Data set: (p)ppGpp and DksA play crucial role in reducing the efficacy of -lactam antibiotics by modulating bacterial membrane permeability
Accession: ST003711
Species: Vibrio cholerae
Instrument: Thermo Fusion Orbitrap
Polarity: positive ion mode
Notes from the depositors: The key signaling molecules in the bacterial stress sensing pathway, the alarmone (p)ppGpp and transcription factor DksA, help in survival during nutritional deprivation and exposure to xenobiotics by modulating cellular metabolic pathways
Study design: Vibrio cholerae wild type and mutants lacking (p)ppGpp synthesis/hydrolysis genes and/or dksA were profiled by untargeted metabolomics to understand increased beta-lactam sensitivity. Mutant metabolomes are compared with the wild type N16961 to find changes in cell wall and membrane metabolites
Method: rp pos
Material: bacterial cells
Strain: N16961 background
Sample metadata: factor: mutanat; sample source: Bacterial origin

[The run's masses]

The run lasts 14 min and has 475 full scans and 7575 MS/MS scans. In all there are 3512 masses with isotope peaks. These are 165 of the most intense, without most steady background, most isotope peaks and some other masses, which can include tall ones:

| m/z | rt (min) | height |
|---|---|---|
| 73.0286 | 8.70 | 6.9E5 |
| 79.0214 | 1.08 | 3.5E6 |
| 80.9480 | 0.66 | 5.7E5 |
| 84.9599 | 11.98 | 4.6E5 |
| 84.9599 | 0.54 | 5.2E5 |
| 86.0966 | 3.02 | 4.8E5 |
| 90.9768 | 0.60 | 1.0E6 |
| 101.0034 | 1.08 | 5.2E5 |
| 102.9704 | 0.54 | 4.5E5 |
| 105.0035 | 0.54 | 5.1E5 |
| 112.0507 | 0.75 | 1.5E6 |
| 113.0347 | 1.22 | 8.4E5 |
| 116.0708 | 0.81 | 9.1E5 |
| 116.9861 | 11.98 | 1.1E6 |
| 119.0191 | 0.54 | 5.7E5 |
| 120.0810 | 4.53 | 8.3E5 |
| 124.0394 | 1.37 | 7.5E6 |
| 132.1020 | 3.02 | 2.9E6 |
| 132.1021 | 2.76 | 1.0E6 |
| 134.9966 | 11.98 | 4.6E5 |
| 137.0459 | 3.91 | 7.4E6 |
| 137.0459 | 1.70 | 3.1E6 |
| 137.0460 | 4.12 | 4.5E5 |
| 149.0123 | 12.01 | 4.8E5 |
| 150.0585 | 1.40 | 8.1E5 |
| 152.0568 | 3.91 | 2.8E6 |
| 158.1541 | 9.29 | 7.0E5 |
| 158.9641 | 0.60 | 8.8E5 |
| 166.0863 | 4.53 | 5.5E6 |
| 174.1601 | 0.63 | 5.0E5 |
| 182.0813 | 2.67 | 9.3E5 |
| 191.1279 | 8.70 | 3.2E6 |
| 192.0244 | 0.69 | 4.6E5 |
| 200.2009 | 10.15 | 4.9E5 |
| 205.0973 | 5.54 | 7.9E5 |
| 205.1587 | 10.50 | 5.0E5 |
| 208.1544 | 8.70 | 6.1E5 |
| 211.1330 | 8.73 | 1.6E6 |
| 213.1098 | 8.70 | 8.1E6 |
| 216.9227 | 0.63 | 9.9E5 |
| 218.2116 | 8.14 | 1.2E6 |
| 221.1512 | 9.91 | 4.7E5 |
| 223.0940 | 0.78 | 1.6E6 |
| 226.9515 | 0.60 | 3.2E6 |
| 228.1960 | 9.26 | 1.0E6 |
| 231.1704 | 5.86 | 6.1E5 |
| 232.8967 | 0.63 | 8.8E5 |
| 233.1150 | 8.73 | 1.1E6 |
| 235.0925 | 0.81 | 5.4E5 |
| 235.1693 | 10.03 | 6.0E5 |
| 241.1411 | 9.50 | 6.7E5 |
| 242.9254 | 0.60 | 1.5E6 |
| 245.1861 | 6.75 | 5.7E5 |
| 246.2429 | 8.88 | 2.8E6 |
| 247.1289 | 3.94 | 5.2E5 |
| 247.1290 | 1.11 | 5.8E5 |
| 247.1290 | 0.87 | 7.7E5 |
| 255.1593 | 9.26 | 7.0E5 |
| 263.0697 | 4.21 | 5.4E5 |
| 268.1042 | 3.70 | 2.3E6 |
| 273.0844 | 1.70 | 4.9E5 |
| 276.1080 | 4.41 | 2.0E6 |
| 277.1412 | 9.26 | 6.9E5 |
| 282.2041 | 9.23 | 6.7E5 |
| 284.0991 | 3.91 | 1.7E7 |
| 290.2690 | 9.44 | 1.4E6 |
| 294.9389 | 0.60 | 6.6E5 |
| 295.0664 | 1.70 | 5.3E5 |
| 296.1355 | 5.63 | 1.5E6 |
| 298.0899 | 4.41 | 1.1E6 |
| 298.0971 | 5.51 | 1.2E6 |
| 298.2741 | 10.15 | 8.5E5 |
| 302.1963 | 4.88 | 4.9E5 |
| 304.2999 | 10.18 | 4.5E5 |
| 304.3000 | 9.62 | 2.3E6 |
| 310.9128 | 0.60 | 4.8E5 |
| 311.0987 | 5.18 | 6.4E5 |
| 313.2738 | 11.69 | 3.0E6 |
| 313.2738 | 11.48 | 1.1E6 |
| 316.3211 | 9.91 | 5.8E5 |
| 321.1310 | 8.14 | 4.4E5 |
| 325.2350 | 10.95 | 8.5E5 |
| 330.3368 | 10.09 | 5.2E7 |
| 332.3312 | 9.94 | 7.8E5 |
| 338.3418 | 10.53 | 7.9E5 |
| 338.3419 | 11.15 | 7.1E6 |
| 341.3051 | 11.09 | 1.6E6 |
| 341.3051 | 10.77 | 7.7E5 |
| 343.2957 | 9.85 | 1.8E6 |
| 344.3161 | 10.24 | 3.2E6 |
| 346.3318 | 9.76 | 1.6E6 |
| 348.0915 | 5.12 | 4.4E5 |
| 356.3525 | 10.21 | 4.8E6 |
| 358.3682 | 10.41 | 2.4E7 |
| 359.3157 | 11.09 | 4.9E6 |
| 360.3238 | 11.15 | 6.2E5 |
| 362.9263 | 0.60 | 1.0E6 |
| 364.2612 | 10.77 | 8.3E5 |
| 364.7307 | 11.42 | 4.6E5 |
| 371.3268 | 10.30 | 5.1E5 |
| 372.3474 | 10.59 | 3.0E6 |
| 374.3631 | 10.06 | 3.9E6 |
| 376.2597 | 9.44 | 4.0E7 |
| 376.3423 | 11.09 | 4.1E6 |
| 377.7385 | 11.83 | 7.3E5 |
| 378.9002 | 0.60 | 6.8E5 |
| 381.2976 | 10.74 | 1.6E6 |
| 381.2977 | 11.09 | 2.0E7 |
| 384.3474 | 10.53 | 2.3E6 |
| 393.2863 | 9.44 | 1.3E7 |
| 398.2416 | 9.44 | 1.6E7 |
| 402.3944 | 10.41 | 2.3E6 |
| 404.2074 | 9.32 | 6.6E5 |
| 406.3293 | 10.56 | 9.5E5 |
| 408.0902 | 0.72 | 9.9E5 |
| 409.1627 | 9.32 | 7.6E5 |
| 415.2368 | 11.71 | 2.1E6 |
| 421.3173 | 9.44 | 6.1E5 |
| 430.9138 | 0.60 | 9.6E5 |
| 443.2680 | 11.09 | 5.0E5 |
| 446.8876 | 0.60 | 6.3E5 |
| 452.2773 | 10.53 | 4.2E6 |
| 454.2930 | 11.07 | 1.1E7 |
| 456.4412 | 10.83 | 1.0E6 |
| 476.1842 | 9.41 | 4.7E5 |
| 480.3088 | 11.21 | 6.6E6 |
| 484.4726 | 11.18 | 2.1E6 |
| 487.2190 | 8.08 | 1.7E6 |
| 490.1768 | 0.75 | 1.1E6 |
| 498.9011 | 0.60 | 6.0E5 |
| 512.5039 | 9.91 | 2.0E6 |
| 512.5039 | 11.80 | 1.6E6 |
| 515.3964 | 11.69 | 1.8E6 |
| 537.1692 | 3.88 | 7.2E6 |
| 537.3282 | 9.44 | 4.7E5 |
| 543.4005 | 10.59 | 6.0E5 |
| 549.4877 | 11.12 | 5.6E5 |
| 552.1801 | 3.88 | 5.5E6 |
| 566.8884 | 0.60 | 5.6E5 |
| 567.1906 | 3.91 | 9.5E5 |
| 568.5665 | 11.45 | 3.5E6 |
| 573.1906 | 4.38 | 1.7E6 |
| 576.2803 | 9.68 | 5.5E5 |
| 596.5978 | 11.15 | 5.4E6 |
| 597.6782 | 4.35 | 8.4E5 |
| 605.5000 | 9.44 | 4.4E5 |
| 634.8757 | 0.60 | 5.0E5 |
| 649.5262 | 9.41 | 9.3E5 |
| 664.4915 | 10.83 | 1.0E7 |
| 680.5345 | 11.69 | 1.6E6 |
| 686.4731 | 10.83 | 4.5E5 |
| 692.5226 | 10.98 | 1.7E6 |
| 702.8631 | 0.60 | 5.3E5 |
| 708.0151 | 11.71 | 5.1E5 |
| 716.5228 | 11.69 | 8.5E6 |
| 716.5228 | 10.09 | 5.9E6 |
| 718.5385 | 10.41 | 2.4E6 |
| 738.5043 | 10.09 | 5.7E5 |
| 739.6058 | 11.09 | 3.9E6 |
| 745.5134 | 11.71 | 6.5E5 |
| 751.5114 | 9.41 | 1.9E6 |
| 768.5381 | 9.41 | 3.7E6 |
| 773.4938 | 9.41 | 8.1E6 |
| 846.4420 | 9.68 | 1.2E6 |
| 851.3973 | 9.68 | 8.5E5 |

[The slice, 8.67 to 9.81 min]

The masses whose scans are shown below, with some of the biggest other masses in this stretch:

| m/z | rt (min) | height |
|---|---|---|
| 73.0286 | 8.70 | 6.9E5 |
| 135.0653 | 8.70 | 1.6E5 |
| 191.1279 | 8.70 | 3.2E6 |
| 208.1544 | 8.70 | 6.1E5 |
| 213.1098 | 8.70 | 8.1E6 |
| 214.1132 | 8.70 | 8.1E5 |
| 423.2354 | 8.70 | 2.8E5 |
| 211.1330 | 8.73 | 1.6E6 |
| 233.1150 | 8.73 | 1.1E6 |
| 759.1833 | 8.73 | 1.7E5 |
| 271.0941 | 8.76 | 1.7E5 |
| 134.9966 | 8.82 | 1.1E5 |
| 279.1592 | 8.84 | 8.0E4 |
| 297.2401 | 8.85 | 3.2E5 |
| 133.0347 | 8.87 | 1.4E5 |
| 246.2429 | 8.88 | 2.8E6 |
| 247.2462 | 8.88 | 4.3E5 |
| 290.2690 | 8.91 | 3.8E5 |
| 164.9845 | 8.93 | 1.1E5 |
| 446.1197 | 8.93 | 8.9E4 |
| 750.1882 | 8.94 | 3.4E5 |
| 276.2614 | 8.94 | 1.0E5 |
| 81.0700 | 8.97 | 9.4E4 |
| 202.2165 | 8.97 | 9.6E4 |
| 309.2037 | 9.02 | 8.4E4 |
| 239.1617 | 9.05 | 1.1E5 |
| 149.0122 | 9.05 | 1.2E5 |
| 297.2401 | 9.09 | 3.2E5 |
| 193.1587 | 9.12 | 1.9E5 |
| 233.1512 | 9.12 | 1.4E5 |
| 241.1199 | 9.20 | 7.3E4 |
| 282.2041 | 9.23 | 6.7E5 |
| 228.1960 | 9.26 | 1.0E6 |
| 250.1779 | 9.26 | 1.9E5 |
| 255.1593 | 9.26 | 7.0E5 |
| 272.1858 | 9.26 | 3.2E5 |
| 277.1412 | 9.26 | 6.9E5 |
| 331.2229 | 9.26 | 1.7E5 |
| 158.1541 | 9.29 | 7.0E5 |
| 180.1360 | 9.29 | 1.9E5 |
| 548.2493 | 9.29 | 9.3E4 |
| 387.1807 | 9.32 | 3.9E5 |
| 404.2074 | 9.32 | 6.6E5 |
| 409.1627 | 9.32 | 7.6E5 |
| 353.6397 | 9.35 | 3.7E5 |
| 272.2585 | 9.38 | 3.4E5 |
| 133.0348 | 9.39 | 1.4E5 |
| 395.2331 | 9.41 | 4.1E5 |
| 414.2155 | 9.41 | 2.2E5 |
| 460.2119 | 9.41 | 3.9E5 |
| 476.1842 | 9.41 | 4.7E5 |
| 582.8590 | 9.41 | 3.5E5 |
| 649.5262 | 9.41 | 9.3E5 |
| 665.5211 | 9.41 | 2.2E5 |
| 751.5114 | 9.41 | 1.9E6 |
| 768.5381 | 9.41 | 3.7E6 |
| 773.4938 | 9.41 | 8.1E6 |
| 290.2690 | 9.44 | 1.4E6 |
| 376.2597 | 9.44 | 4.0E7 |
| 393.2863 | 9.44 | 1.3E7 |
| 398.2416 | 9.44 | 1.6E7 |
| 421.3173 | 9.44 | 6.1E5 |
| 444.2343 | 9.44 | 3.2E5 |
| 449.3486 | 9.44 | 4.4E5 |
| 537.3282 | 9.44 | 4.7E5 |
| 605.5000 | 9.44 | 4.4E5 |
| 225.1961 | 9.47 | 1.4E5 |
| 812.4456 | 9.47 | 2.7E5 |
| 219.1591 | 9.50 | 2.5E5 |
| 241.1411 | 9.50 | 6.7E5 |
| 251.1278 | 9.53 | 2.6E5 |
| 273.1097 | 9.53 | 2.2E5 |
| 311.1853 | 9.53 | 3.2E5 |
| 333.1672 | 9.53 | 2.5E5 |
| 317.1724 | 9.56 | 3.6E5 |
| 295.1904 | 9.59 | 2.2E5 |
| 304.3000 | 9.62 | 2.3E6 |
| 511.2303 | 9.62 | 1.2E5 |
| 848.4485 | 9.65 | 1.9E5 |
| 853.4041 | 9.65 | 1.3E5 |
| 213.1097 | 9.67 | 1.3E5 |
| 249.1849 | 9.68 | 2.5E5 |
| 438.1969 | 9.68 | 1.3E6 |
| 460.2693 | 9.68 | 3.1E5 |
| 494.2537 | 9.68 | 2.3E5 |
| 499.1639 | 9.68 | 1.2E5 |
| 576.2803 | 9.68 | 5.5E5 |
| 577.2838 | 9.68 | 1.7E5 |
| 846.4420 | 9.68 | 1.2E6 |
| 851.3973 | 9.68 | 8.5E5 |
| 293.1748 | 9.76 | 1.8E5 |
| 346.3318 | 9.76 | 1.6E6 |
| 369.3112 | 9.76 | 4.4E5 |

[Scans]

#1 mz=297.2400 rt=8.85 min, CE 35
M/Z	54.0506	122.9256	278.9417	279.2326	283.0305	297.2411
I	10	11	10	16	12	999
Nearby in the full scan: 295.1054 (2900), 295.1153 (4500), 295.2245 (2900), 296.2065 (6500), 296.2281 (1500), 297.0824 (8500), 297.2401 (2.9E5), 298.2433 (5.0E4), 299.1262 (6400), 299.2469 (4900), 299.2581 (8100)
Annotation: The ion is C16H34NaO3+. Another ion of the same compound would help confirm this.

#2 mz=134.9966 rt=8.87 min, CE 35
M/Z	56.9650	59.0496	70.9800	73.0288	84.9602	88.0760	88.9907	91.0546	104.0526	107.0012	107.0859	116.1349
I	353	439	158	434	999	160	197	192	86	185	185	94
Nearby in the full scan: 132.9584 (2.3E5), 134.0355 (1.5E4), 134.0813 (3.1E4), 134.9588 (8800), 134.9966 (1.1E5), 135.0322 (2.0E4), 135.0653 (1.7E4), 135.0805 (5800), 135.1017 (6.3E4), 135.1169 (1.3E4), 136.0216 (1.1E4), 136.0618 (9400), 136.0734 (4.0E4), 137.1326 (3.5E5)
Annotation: Reads as metal adduct ion. The spectrum may be mixed.

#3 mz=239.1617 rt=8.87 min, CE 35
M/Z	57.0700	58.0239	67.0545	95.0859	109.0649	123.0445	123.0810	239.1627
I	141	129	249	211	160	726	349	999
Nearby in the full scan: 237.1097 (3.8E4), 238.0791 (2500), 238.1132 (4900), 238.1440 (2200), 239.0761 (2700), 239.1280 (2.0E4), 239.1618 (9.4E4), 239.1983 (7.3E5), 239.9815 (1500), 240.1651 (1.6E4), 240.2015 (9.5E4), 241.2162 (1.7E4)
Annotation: Candidate ion formulas, none certain: C12H24NaO3+, score 0.19. By mass alone: 57.0700 C4H9+. The spectrum may be mixed.

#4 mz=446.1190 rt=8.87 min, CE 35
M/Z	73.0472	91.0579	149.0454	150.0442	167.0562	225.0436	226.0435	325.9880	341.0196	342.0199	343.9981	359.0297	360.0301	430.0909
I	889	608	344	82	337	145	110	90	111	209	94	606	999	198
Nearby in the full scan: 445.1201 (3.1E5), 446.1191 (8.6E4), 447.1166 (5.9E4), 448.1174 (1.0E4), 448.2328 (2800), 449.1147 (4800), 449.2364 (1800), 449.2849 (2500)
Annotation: Reads as siloxane background ion.

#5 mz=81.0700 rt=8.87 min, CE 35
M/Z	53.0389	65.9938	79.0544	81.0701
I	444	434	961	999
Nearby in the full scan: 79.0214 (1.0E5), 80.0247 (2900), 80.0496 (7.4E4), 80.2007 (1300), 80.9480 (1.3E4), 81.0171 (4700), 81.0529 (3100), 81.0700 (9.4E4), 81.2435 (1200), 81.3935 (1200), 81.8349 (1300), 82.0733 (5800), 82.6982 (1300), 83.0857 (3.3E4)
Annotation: The ion is C6H9+. A better scan would help confirm this.

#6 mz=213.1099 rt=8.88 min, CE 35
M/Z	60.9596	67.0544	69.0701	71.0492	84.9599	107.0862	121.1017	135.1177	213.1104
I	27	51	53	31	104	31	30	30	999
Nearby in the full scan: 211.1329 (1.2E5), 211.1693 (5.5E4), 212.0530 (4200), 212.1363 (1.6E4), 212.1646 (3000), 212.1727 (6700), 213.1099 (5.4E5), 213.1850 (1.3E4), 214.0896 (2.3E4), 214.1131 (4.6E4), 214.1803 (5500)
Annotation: C9H18NaO4+; most likely C9H18O4 as [M+Na]+. No structure assigned. Another ion of the same compound would help confirm this.
Fragment ions: m/z 213.1104 C9H18NaO4+ precursor; m/z 121.1017 C9H13+; m/z 107.0862 C8H11+; m/z 71.0492 C4H7O+; m/z 69.0701 C5H9+; m/z 67.0544 C5H7+

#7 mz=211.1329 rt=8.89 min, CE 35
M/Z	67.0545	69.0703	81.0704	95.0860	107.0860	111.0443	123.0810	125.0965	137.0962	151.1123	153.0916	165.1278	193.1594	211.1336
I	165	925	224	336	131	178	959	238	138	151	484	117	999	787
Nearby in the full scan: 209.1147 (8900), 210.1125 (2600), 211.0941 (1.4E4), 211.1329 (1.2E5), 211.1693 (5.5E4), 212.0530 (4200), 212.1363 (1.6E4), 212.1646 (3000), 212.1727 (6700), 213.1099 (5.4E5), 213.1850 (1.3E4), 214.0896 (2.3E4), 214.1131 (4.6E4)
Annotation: The ion is C12H19O3+.
Fragment ions: m/z 211.1336 C12H19O3+ precursor; m/z 165.1278 C11H17O+; m/z 153.0916 C9H13O2+; m/z 151.1123 C10H15O+; m/z 137.0962 C9H13O+; m/z 125.0965 C8H13O+; m/z 123.0810 C8H11O+; m/z 111.0443 C6H7O2+; m/z 107.0860 C8H11+; m/z 95.0860 C7H11+; m/z 81.0704 C6H9+; m/z 69.0703 C5H9+; m/z 67.0545 C5H7+

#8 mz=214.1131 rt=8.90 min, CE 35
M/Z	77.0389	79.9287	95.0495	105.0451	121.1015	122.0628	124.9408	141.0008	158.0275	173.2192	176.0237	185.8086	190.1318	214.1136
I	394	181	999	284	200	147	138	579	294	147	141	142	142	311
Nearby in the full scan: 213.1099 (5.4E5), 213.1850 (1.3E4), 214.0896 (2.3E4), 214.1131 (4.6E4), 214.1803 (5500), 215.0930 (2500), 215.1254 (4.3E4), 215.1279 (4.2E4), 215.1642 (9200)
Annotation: Not annotated.

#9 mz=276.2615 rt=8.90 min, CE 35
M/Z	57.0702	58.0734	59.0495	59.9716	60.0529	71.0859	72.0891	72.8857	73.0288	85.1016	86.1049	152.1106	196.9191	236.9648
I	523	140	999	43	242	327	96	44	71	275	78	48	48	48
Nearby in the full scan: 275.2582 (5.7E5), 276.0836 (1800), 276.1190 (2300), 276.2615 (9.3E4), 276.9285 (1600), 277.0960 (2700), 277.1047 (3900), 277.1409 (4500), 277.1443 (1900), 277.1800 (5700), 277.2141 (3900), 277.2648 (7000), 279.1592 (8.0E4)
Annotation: C16H35O3+; most likely C16H34O3 as [M+H]+. No structure assigned. What was isolated is the M+1 isotope of that ion.

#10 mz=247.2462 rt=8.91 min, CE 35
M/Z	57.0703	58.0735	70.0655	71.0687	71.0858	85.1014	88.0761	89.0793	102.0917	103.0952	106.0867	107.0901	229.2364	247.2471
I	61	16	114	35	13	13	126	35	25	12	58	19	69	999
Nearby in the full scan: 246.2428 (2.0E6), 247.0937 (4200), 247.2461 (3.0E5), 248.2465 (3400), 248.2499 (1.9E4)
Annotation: C14H32NO2+; most likely C14H31NO2 as [M+H]+. No structure assigned. What was isolated is the M+1 isotope of that ion.

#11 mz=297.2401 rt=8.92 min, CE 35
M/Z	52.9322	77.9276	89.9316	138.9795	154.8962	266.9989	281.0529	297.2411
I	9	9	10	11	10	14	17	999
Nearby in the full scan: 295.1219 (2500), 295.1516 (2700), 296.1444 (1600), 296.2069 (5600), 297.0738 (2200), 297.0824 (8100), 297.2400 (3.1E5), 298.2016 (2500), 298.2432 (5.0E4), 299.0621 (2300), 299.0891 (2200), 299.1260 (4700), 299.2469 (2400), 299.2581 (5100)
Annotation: The ion is C16H34NaO3+. Another ion of the same compound would help confirm this.

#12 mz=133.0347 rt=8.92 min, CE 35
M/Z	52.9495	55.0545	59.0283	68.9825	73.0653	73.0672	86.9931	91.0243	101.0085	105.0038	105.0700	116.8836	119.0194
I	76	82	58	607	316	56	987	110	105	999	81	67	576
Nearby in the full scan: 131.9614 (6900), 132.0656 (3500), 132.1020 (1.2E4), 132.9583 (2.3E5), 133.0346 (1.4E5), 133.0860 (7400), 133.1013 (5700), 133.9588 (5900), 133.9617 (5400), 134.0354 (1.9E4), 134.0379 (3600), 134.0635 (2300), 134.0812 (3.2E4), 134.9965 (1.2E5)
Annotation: Likely magnesium adduct ion: MgC3H9O4+. The spectrum may be mixed.

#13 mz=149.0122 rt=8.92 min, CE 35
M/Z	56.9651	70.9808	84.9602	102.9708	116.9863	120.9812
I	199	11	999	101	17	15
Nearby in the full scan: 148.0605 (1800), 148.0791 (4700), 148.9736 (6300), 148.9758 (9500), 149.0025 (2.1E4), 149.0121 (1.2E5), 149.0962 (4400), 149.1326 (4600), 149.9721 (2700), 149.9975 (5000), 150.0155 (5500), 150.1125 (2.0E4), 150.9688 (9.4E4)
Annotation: Likely calcium adduct ion: CaC3H9O4+.

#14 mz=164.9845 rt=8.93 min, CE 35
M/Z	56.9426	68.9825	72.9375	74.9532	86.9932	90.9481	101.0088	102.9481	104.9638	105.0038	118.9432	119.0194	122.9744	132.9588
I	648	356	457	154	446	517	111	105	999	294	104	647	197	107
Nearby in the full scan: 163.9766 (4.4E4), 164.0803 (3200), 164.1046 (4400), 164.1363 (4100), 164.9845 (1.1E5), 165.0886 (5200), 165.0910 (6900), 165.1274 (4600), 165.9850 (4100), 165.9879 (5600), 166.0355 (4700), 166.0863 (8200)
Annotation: Reads as inorganic or metal-containing ion.

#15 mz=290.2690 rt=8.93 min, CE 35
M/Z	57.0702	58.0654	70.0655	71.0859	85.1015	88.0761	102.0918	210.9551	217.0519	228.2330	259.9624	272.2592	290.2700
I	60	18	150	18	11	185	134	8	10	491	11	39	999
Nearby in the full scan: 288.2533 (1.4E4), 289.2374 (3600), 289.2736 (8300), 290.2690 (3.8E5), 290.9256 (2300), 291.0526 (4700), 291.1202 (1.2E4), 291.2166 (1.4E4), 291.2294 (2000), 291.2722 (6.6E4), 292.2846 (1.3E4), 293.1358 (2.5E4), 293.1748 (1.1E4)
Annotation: Tentatively 2-[decyl-[2-(2-hydroxyethoxy)ethyl]amino]ethanol, CCCCCCCCCCN(CCO)CCOCCO or a related isomer (C16H35NO3, [M+H]+). Likely class: Organonitrogen compounds.
Fragment ions: m/z 290.2700 C16H36NO3+ precursor; m/z 272.2592 C16H34NO2+; m/z 228.2330 C14H30NO+; m/z 102.0918 C5H12NO+; m/z 88.0761 C4H10NO+; m/z 70.0655 C4H8N+; m/z 57.0702 C4H9+

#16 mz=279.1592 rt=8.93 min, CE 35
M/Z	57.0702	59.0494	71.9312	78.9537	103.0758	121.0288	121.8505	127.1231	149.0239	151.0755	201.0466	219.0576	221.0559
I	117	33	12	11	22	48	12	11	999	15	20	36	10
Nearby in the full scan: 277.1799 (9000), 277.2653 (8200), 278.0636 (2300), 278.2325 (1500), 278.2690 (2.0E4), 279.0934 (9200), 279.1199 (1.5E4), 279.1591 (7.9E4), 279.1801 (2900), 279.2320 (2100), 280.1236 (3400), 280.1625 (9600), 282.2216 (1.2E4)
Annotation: [M+H]+ of C16H22O4; probably Dibutyl phthalate, CCCCOC(=O)c1ccccc1C(=O)OCCCC or a near isomer. Likely class: Benzene and substituted derivatives.
Fragment ions: m/z 149.0239 C8H5O3+; m/z 121.0288 C7H5O2+; m/z 57.0702 C4H9+

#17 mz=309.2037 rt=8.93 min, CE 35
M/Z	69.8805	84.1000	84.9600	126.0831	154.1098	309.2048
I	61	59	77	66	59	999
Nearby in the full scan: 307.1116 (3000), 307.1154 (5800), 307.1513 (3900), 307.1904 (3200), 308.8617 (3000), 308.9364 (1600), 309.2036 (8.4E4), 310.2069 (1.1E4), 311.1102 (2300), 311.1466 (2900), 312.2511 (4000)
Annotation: Best ion formula, uncertain: C16H30NaO4+. A better scan would help confirm this.

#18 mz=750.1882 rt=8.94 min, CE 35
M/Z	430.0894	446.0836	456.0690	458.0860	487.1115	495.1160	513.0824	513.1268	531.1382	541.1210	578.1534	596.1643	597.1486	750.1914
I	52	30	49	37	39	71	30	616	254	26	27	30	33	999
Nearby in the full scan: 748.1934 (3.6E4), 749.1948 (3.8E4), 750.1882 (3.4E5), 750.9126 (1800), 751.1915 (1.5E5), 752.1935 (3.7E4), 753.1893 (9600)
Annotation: Not annotated.

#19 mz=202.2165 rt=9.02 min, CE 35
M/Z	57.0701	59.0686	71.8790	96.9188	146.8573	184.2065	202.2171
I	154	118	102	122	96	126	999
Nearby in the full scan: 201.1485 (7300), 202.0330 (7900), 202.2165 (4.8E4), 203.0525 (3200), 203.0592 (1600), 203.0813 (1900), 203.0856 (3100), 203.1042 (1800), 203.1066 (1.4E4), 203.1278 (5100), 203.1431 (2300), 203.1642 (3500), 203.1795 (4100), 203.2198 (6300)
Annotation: Best ion formula, uncertain: C12H28NO+.

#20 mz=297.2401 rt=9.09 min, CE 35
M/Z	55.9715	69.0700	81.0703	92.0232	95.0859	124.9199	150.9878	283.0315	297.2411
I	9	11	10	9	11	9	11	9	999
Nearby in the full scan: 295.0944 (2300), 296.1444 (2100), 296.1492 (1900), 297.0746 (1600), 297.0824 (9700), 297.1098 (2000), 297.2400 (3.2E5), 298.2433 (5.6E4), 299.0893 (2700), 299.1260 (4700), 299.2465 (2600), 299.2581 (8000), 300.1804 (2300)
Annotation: C16H34NaO3+; most likely C16H34O3 as [M+Na]+. No structure assigned. Another ion of the same compound would help confirm this.
Fragment ions: m/z 297.2411 C16H34NaO3+ precursor; m/z 95.0859 C7H11+; m/z 81.0703 C6H9+; m/z 69.0700 C5H9+

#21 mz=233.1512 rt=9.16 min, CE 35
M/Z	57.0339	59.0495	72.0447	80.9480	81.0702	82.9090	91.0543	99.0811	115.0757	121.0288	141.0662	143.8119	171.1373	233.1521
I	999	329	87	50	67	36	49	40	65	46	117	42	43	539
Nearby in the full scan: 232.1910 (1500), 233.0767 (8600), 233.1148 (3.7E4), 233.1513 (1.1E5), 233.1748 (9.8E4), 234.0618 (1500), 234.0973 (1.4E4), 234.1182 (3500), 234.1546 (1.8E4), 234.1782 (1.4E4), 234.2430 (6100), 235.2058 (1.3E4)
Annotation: The ion is C13H22NaO2+. Another ion of the same compound would help confirm this.
Fragment ions: m/z 233.1521 C13H22NaO2+ precursor; m/z 115.0757 C6H11O2+; m/z 99.0811 C6H11O+; m/z 91.0543 C7H7+; m/z 81.0702 C6H9+; m/z 59.0495 C3H7O+; m/z 57.0339 C3H5O+

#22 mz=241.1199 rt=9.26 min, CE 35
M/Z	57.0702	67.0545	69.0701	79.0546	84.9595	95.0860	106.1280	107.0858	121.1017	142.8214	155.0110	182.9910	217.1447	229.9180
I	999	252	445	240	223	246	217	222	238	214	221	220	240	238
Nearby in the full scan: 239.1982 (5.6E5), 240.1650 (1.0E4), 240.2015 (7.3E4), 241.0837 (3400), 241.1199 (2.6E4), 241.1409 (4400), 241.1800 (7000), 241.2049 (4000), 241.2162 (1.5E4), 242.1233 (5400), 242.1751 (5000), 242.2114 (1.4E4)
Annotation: By mass alone: 121.1017 C9H13+, 107.0858 C8H11+, 95.0860 C7H11+, 79.0546 C6H7+, 69.0701 C5H9+, 67.0545 C5H7+, 57.0702 C4H9+. The spectrum may be mixed.

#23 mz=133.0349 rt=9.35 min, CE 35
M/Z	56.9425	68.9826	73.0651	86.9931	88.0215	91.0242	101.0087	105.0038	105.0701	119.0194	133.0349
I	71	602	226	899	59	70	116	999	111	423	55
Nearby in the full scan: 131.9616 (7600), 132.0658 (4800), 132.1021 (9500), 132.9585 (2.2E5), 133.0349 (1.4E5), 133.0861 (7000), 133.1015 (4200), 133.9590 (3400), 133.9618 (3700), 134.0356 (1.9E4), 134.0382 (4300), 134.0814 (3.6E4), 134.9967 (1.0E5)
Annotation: Likely magnesium adduct ion: MgC3H9O4+. The spectrum may be mixed.

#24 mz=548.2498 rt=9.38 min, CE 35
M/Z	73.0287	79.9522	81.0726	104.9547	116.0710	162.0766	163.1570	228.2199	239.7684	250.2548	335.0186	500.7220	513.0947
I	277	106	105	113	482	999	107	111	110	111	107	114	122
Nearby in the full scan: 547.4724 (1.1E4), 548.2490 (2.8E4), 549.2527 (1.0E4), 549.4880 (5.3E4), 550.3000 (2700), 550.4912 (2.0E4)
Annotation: By mass alone: 162.0766 C6H12NO4+, 116.0710 C5H10NO2+, 73.0287 C3H5O2+.

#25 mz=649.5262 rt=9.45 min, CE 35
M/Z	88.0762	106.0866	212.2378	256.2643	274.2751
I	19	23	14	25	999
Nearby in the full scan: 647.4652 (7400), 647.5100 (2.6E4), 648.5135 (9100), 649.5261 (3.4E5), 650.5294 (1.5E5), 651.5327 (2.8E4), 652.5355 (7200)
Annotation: Candidate ion formulas, none certain: C37H69N4O5+, score 0.69. The first would be C37H68N4O5 as [M+H]+.

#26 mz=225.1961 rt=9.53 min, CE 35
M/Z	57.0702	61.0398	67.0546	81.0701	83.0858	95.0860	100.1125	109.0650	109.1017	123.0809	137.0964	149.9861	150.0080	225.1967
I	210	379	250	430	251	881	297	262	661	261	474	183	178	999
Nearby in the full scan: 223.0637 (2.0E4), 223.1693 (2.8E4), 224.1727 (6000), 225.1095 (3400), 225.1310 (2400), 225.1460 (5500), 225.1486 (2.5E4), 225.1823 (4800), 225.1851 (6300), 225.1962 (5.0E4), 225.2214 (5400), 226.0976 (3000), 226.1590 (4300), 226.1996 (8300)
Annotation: Best ion formula, uncertain: C13H25N2O+. The spectrum may be mixed.
Fragment ions: m/z 225.1967 C13H25N2O+ precursor; m/z 137.0964 C9H13O+; m/z 123.0809 C8H11O+; m/z 109.1017 C8H13+; m/z 109.0650 C7H9O+; m/z 100.1125 C6H14N+; m/z 95.0860 C7H11+; m/z 83.0858 C6H11+; m/z 81.0701 C6H9+; m/z 67.0546 C5H7+; m/z 57.0702 C4H9+
Chance of each structure for C13H24N2O [M+H]+: Dicyclohexylurea, O=C(NC1CCCCC1)NC1CCCCC1 0.10; other 0.90

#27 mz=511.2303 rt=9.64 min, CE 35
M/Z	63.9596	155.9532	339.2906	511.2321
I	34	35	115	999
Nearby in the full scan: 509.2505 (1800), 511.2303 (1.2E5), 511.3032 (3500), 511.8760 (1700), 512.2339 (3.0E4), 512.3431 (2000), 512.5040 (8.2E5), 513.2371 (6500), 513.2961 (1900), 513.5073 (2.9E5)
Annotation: Best ion formula, uncertain: C27H36NaO8+. A better scan would help confirm this.

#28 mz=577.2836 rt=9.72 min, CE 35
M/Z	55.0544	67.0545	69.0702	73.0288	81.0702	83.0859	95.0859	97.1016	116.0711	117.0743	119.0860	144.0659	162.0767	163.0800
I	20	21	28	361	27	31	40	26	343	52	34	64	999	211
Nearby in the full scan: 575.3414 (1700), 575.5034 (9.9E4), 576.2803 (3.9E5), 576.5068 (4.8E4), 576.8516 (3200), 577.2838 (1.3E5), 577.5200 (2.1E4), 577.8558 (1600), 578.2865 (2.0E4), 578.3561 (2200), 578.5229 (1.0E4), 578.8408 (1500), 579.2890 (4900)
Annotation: By mass alone: 162.0767 C6H12NO4+, 144.0659 C6H10NO3+, 116.0711 C5H10NO2+, 73.0288 C3H5O2+.

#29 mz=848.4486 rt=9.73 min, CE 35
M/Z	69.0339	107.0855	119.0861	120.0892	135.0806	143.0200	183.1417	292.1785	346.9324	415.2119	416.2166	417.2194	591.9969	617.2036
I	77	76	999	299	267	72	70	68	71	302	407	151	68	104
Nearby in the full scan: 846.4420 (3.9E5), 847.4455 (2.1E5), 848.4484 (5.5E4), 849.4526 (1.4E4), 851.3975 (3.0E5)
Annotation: By mass alone: 135.0806 C9H11O+, 119.0861 C9H11+, 107.0855 C8H11+, 69.0339 C4H5O+.

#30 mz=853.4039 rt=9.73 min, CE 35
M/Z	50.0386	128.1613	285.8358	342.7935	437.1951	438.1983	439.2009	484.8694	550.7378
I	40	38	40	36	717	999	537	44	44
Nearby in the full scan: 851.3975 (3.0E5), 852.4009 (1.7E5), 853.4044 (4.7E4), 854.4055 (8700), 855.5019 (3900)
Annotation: Best ion formula, uncertain: C48H60NaO12+. What was isolated is the M+2 isotope of that ion.

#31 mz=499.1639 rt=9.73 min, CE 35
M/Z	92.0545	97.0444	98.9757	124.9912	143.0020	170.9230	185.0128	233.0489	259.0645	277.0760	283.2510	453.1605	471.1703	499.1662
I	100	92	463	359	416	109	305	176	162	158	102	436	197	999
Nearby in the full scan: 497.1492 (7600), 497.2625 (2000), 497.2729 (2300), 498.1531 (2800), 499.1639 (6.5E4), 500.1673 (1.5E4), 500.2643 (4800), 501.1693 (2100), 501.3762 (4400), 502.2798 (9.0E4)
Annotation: Precursor loses CO to 471.1703, CH2O2 to 453.1605.

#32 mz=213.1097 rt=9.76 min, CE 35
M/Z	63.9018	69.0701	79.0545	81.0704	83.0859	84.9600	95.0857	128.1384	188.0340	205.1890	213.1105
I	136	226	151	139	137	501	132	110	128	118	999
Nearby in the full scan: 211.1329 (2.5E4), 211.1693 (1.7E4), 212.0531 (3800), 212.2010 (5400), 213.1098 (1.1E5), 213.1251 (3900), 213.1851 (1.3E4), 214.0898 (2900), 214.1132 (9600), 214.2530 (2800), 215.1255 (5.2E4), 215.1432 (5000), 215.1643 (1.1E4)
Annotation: The ion is C9H18NaO4+. Another ion of the same compound would help confirm this.

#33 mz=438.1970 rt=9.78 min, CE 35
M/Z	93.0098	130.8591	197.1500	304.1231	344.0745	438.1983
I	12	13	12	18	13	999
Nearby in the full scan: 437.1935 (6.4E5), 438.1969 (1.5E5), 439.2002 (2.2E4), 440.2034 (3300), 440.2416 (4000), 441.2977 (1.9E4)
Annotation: Best ion formula, uncertain: C24H30NaO6+. What was isolated is the M+1 isotope of that ion.

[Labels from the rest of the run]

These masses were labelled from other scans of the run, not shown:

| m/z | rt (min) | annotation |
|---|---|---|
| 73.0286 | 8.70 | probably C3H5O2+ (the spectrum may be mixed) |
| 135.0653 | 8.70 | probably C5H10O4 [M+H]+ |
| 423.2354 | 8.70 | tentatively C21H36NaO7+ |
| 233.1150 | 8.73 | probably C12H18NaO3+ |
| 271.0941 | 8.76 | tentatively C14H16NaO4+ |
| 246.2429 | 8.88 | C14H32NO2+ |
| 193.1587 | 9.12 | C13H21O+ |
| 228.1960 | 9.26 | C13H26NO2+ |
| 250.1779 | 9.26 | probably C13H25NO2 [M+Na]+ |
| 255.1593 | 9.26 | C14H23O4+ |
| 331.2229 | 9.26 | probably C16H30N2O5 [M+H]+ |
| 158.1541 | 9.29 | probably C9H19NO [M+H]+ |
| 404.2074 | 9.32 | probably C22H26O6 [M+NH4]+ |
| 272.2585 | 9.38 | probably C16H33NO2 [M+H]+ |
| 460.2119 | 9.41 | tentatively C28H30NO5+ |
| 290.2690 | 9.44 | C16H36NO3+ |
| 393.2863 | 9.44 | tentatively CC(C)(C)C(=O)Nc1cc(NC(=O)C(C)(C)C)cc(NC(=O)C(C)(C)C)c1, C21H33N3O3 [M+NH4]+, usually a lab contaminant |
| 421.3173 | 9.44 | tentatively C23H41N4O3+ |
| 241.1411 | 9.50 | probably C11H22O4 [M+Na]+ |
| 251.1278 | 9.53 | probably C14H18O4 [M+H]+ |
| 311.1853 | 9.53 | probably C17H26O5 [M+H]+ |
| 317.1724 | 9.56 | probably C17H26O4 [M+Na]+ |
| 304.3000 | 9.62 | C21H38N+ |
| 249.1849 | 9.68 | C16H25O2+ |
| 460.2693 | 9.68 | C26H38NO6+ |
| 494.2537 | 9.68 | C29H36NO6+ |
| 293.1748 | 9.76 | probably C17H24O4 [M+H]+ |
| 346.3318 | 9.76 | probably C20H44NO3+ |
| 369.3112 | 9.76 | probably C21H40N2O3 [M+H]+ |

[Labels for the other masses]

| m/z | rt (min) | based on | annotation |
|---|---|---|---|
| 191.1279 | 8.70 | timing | probably [M+H]+ of the molecule that gives 213.1098 (C9H18O4) |
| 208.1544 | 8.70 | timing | probably [M+NH4]+ of the molecule that gives 213.1098 (C9H18O4) |
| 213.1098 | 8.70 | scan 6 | probably C9H18O4 [M+Na]+ |
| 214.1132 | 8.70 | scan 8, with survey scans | probably an isotope peak of 213.1098 |
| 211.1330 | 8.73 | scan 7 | C12H19O3+ |
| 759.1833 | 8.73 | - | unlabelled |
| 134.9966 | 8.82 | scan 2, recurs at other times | probably a metal adduct ion (perhaps background, or a peak's tail) |
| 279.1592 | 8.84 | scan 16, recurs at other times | likely Dibutyl phthalate or an isomer, C16H22O4 [M+H]+, usually a lab contaminant (perhaps background, or a peak's tail) |
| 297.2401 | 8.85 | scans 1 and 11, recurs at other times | probably C16H34NaO3+ (perhaps background, or a peak's tail) |
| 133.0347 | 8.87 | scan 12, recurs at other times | probably a magnesium adduct ion (perhaps background, or a peak's tail) |
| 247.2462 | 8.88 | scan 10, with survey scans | probably an isotope peak of 246.2429 |
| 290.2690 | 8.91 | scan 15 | tentatively 2-[decyl-[2-(2-hydroxyethoxy)ethyl]amino]ethanol or an isomer, C16H35NO3 [M+H]+, usually a lab contaminant |
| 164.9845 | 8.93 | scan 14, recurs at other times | probably an inorganic or metal-containing ion (perhaps background, or a peak's tail) |
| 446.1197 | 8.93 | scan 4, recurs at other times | probably a siloxane background ion (perhaps background, or a peak's tail) |
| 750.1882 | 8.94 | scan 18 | unlabelled |
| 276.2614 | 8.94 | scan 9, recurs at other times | perhaps an isotope peak of C16H35O3+ (perhaps background, or a peak's tail) |
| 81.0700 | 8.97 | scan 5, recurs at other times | probably C6H9+ (perhaps background, or a peak's tail) |
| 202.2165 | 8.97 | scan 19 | tentatively C12H28NO+ |
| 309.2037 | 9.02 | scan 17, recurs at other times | tentatively C16H30NaO4+ (perhaps background, or a peak's tail) |
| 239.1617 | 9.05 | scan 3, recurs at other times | unlabelled (perhaps background, or a peak's tail) |
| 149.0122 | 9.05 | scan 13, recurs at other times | probably a calcium adduct ion (perhaps background, or a peak's tail) |
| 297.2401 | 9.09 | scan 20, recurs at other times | probably C16H34O3 [M+Na]+ (perhaps background, or a peak's tail) |
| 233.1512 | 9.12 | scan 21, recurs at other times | probably C13H22NaO2+ (perhaps background, or a peak's tail) |
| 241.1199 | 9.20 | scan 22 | unlabelled |
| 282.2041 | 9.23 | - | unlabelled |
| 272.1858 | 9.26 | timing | probably [M+NH4]+ of the molecule that gives 255.1593 (C14H22O4) |
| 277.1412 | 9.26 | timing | probably [M+Na]+ of the molecule that gives 255.1593 (C14H22O4) |
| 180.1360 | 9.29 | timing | probably [M+Na]+ of the molecule that gives 158.1541 (C9H19NO) |
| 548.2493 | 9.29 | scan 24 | unlabelled |
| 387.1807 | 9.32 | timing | probably [M+H]+ of the molecule that gives 404.2074 (C22H26O6) |
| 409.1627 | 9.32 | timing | probably [M+Na]+ of the molecule that gives 404.2074 (C22H26O6) |
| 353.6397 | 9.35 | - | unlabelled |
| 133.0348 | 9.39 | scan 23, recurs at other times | probably a magnesium adduct ion (perhaps background, or a peak's tail) |
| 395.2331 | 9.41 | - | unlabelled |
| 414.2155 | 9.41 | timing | probably [M+K]+ of the molecule that gives 393.2863 (C21H33N3O3), usually a lab contaminant |
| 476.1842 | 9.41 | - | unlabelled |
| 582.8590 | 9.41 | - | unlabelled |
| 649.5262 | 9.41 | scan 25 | unlabelled |
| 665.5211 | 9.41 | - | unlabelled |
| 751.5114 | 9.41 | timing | probably [2M+H]+ of the molecule that gives 393.2863 (C21H33N3O3), usually a lab contaminant |
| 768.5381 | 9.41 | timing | probably [2M+NH4]+ of the molecule that gives 393.2863 (C21H33N3O3), usually a lab contaminant |
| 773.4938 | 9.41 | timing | probably [2M+Na]+ of the molecule that gives 393.2863 (C21H33N3O3), usually a lab contaminant |
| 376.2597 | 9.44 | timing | probably [M+H]+ of the molecule that gives 393.2863 (C21H33N3O3), usually a lab contaminant |
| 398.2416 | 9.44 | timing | probably [M+Na]+ of the molecule that gives 393.2863 (C21H33N3O3), usually a lab contaminant |
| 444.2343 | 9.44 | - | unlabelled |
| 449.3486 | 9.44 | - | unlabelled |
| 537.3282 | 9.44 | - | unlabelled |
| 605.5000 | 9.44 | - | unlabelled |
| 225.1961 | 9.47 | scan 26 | tentatively C13H25N2O+ (the spectrum may be mixed) |
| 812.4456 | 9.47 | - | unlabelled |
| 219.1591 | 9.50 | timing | probably [M+H]+ of the molecule that gives 241.1411 (C11H22O4) |
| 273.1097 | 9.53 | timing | probably [M+Na]+ of the molecule that gives 251.1278 (C14H18O4) |
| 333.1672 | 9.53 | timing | probably [M+Na]+ of the molecule that gives 311.1853 (C17H26O5) |
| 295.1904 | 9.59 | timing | probably [M+H]+ of the molecule that gives 317.1724 (C17H26O4) |
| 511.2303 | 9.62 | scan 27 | tentatively C27H36NaO8+ |
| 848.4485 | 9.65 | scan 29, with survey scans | probably an isotope peak of 846.4420 |
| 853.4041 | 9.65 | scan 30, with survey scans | probably an isotope peak of 851.3973 |
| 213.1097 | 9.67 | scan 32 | probably C9H18NaO4+ |
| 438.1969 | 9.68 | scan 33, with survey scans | probably an isotope peak of 437.1936 |
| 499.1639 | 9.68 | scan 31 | unlabelled |
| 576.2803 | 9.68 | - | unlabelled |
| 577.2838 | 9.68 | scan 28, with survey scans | probably an isotope peak of 576.2803 |
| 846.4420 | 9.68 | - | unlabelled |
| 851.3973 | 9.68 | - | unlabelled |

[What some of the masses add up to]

- At 8.70 min, 3 masses probably come from one molecule, C9H18O4: 213.1098 [M+Na]+, 191.1279 [M+H]+ and 208.1544 [M+NH4]+.
- At 9.26 min, 3 masses probably come from one molecule, C14H22O4: 255.1593 [M+H]+, 277.1412 [M+Na]+ and 272.1858 [M+NH4]+.
- At 9.29 min, 2 masses probably come from one molecule, C9H19NO: 158.1541 [M+H]+ and 180.1360 [M+Na]+.
- At 9.32 min, 3 masses probably come from one molecule, C22H26O6: 404.2074 [M+NH4]+, 387.1807 [M+H]+ and 409.1627 [M+Na]+.
- At 9.44 min, 7 masses probably come from one molecule, tentatively CC(C)(C)C(=O)Nc1cc(NC(=O)C(C)(C)C)cc(NC(=O)C(C)(C)C)c1 (C21H33N3O3), usually a lab contaminant: 393.2863 [M+NH4]+, 376.2597 [M+H]+, 398.2416 [M+Na]+, 414.2155 [M+K]+, 751.5114 [2M+H]+, 773.4938 [2M+Na]+ and 768.5381 [2M+NH4]+.
- At 9.50 min, 2 masses probably come from one molecule, C11H22O4: 241.1411 [M+Na]+ and 219.1591 [M+H]+.
- At 9.53 min, 2 masses probably come from one molecule, C17H26O5: 311.1853 [M+H]+ and 333.1672 [M+Na]+.
- At 9.53 min, 2 masses probably come from one molecule, C14H18O4: 251.1278 [M+H]+ and 273.1097 [M+Na]+.
- At 9.56 min, 2 masses probably come from one molecule, C17H26O4: 317.1724 [M+Na]+ and 295.1904 [M+H]+.